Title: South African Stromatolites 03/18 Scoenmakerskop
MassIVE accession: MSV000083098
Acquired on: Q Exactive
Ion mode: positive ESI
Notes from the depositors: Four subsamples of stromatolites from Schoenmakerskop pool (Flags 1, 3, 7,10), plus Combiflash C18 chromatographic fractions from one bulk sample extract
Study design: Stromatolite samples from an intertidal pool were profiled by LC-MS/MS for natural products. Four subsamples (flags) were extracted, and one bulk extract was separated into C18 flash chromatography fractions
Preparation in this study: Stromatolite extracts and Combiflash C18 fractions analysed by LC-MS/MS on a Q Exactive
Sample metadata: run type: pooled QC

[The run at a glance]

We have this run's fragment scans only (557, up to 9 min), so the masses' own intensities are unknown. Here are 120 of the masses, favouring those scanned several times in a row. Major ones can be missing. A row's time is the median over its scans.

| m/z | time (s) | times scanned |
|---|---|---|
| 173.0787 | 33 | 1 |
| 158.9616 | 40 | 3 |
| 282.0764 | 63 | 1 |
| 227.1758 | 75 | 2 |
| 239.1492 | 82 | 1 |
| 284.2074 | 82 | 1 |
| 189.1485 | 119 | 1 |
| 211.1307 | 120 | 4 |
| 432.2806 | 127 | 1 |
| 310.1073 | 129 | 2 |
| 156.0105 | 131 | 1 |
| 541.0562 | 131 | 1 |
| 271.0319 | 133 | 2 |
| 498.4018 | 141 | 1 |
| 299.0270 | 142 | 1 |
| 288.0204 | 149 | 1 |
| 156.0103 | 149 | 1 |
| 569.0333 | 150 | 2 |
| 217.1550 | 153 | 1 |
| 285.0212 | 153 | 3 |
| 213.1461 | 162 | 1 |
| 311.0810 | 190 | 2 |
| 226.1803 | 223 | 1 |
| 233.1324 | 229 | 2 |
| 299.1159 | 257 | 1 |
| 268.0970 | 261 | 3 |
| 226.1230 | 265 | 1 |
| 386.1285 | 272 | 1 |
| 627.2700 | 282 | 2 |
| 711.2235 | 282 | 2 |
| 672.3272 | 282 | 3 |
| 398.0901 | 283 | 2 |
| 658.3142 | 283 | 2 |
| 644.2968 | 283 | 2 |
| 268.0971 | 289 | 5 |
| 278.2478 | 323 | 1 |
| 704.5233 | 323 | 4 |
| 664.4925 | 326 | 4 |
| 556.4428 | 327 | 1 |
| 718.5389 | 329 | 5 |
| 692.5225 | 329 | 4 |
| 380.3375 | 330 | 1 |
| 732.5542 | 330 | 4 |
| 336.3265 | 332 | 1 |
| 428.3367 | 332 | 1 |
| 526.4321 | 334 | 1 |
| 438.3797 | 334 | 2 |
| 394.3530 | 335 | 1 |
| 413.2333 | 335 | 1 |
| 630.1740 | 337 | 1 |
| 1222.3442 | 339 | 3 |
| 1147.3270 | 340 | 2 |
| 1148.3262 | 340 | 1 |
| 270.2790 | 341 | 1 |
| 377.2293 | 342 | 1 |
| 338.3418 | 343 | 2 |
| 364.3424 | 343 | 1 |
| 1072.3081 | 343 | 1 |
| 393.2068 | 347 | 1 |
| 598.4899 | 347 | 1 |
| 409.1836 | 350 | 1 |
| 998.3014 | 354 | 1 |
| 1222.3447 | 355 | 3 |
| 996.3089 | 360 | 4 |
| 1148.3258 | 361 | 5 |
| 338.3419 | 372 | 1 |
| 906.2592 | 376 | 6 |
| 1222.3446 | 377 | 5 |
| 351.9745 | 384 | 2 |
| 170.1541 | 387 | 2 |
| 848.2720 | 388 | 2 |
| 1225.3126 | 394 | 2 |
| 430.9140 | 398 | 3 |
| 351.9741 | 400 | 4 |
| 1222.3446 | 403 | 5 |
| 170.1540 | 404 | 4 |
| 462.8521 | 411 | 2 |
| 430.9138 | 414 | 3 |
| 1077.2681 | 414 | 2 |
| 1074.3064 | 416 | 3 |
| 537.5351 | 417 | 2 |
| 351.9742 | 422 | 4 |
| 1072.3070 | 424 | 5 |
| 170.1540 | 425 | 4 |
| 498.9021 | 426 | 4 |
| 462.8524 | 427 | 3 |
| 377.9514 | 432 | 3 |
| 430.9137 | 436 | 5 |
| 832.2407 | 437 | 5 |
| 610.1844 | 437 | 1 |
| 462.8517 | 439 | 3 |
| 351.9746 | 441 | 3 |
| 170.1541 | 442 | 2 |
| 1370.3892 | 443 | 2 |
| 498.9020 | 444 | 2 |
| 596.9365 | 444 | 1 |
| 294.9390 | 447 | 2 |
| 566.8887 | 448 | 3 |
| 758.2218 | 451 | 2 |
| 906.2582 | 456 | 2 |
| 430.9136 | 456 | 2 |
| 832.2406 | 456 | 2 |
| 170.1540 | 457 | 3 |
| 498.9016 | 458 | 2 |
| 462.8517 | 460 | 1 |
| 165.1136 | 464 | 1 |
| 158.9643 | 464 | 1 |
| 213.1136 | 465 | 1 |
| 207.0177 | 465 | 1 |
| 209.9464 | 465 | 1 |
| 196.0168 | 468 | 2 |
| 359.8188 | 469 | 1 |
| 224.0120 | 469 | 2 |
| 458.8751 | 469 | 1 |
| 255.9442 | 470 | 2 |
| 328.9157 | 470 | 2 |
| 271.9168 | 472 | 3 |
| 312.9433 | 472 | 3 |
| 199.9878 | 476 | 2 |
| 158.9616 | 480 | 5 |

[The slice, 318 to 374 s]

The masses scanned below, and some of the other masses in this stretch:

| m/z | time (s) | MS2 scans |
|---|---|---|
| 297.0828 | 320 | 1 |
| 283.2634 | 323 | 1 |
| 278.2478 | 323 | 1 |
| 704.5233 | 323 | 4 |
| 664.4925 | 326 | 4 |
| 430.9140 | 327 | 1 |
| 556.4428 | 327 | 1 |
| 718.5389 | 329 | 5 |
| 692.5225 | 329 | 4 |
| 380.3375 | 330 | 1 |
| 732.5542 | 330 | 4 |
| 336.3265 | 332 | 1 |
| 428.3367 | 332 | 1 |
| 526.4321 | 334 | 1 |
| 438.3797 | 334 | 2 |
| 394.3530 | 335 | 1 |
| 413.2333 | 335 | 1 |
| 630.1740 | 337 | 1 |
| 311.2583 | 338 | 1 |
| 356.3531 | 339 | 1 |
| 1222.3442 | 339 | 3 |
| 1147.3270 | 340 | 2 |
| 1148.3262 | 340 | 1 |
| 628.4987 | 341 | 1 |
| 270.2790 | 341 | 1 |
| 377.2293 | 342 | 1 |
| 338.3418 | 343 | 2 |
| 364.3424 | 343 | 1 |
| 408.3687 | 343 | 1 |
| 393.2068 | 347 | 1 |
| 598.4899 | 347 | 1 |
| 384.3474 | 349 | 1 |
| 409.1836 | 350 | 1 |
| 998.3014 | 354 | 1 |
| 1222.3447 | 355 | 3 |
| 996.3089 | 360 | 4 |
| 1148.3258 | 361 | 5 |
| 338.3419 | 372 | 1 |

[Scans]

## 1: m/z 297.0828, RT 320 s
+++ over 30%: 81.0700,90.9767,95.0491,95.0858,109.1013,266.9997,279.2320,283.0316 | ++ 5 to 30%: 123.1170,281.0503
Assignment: By mass alone: 95.0858 C7H11+, 95.0491 C6H7O+, 81.0700 C6H9+. Formula: undetermined. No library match.

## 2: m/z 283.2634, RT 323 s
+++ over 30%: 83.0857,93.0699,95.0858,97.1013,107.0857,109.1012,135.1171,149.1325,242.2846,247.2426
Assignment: Likely formula C18H34O2 ([M+H]+, ion C18H35O2+). Confidence 0.75.
Annotated peaks:
83.0857 C6H11+
93.0699 C7H9+
95.0858 C7H11+
97.1013 C7H13+
107.0857 C8H11+
109.1012 C8H13+
135.1171 C10H15+
149.1325 C11H17+
247.2426 C18H31+

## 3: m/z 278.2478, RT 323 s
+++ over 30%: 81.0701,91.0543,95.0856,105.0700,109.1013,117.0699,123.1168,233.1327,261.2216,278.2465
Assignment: Best ion formula, uncertain: C18H32NO+. Confidence 0.69.
Annotated peaks:
81.0701 C6H9+
91.0543 C7H7+
95.0856 C7H11+
105.0700 C8H9+
109.1013 C8H13+
117.0699 C9H9+
123.1168 C9H15+
261.2216 C18H29O+
278.2465 C18H32NO+ precursor

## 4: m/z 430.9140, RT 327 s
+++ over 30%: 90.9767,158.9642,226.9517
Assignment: Reads as salt cluster ion. Confidence 0.84.

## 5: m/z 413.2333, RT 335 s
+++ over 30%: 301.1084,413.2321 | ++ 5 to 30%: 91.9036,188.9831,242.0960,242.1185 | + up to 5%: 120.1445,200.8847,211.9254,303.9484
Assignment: Likely formula C20H38O5S ([M+Na]+, ion C20H38NaO5S+). Confidence 0.71.
Annotated peaks:
188.9831 C4H6NaO5S+
301.1084 C12H22NaO5S+
413.2321 C20H38NaO5S+ precursor
Structure candidates for C20H38O5S [M+Na]+, most likely first:
CCCCC(CC)COC(=O)CS(=O)CC(=O)OCC(CC)CCCC (in silico) 0.11
not listed 0.89

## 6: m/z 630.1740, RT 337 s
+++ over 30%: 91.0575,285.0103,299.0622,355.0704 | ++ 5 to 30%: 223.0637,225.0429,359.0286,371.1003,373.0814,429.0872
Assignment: Reads as siloxane background ion. Confidence 0.95.

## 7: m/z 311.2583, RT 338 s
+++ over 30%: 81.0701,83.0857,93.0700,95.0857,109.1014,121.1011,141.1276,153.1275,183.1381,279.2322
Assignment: Likely the lipid FA 18:2;O methyl ester (C19H34O3, [M+H]+). Confidence 0.80.
Annotated peaks:
81.0701 C6H9+
83.0857 C6H11+
93.0700 C7H9+
95.0857 C7H11+
109.1014 C8H13+
121.1011 C9H13+
141.1276 C9H17O+
153.1275 C10H17O+
183.1381 C11H19O2+
279.2322 C18H31O2+

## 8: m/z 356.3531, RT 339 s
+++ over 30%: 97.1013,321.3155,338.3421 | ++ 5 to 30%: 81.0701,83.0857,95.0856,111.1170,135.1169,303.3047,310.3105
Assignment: Ion formula C22H46NO2+; adduct and structure open. Confidence 1.00. Class: Fatty Acyls.
Annotated peaks:
81.0701 C6H9+
83.0857 C6H11+
95.0856 C7H11+
97.1013 C7H13+
111.1170 C8H15+
135.1169 C10H15+
303.3047 C22H39+
310.3105 C20H40NO+
321.3155 C22H41O+
338.3421 C22H44NO+

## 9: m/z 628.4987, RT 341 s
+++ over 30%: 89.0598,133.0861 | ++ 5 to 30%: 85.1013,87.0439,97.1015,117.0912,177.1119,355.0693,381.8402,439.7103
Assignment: [M+NH4]+ of C32H66O10; a weak lead is CCCCCCCCCCCCCCOCCOCCOCCOCCOCCOCCOCCOCCOCCO or something close to it. Confidence 0.64. Class: Organooxygen compounds.
Annotated peaks:
85.1013 C6H13+
87.0439 C4H7O2+
89.0598 C4H9O2+
97.1015 C7H13+
117.0912 C6H13O2+
133.0861 C6H13O3+
177.1119 C8H17O4+

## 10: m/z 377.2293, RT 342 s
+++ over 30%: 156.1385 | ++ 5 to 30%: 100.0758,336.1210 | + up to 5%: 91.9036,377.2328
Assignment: By mass alone: 156.1385 C9H18NO+, 100.0758 C5H10NO+. Candidate ion formulas, none certain: C17H33N2O7+ 0.10. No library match.

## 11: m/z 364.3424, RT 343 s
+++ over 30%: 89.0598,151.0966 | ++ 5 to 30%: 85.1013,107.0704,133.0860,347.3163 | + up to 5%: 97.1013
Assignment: [M+NH4]+ of C20H42O4; a weak lead is 2-[2-(2-tetradecoxyethoxy)ethoxy]ethanol, CCCCCCCCCCCCCCOCCOCCOCCO or something close to it. Confidence 0.61. Class: Organooxygen compounds.
Annotated peaks:
85.1013 C6H13+
107.0704 C4H11O3+
151.0966 C6H15O4+
347.3163 C20H43O4+

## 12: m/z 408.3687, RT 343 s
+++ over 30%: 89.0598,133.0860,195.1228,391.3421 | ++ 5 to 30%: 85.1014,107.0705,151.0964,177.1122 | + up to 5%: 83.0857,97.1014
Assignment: [M+NH4]+ of C22H46O5; a weak lead is 2-[2-[2-(2-tetradecoxyethoxy)ethoxy]ethoxy]ethanol, CCCCCCCCCCCCCCOCCOCCOCCOCCO or something close to it. Confidence 0.69. Class: Organooxygen compounds.
Annotated peaks:
85.1014 C6H13+
107.0705 C4H11O3+
151.0964 C6H15O4+
195.1228 C8H19O5+
391.3421 C22H47O5+

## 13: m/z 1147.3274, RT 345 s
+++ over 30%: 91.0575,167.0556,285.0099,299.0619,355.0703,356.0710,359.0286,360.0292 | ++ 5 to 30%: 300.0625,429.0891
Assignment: Reads as siloxane background ion. Confidence 0.95.

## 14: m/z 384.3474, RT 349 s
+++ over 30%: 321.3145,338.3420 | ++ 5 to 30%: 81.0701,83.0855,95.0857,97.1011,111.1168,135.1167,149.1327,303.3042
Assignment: Likely formula C23H45NO3 ([M+H]+, ion C23H46NO3+). Confidence 0.96.
Annotated peaks:
81.0701 C6H9+
83.0855 C6H11+
95.0857 C7H11+
97.1011 C7H13+
111.1168 C8H15+
135.1167 C10H15+
149.1327 C11H17+
303.3042 C22H39+
321.3145 C22H41O+
338.3420 C22H44NO+
Structure candidates for C23H45NO3 [M+H]+, most likely first:
23-amino-23-oxotricosanoic acid, NC(=O)CCCCCCCCCCCCCCCCCCCCCC(=O)O 0.14
not listed 0.86

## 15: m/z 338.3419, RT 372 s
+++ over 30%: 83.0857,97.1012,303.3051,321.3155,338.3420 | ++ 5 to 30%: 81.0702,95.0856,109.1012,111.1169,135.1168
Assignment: Likely formula C22H43NO ([M+H]+, ion C22H44NO+). Confidence 0.96. Class: Fatty Acyls.
Annotated peaks:
81.0702 C6H9+
83.0857 C6H11+
95.0856 C7H11+
97.1012 C7H13+
109.1012 C8H13+
111.1169 C8H15+
135.1168 C10H15+
303.3051 C22H39+
321.3155 C22H41O+
338.3420 C22H44NO+ precursor

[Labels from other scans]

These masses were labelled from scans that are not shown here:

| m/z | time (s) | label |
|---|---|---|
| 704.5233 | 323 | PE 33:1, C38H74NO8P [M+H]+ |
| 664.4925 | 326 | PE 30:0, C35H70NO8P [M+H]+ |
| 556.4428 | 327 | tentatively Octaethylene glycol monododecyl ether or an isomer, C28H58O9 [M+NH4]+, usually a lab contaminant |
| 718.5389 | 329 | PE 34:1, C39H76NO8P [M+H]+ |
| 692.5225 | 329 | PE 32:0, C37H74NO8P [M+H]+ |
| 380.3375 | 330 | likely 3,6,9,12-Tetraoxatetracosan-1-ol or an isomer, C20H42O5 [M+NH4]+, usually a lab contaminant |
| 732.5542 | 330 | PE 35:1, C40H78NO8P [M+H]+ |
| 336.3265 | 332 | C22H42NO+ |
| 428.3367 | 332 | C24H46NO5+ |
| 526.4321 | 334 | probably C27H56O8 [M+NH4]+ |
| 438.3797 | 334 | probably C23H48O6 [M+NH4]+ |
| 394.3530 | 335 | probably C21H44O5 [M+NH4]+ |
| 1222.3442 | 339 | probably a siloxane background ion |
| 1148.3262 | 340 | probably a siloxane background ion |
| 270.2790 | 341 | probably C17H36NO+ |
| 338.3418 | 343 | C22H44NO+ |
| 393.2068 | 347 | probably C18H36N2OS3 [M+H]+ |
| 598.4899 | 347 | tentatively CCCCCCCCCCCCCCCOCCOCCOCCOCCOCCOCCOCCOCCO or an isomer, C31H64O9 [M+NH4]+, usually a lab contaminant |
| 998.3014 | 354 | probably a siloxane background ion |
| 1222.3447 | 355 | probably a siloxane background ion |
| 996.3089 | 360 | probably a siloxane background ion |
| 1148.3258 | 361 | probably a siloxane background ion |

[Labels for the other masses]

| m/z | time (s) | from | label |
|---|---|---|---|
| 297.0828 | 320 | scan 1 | unknown |
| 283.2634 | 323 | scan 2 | probably C18H34O2 [M+H]+ |
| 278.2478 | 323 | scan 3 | tentatively C18H32NO+ |
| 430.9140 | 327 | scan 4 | probably a salt cluster ion |
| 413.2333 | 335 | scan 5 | probably C20H38O5S [M+Na]+ |
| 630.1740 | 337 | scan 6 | probably a siloxane background ion |
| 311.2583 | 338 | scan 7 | likely FA 18:2;O methyl ester, C19H34O3 [M+H]+ |
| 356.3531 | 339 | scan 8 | C22H46NO2+ |
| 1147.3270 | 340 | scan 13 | probably a siloxane background ion |
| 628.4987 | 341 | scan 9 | tentatively CCCCCCCCCCCCCCOCCOCCOCCOCCOCCOCCOCCOCCOCCO or an isomer, C32H66O10 [M+NH4]+, usually a lab contaminant |
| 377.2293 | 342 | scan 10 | unknown |
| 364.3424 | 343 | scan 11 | tentatively 2-[2-(2-tetradecoxyethoxy)ethoxy]ethanol or an isomer, C20H42O4 [M+NH4]+, usually a lab contaminant |
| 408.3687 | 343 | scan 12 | tentatively 2-[2-[2-(2-tetradecoxyethoxy)ethoxy]ethoxy]ethanol or an isomer, C22H46O5 [M+NH4]+, usually a lab contaminant |
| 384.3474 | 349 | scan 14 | probably C23H45NO3 [M+H]+ |
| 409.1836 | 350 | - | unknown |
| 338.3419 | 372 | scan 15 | probably C22H43NO [M+H]+ |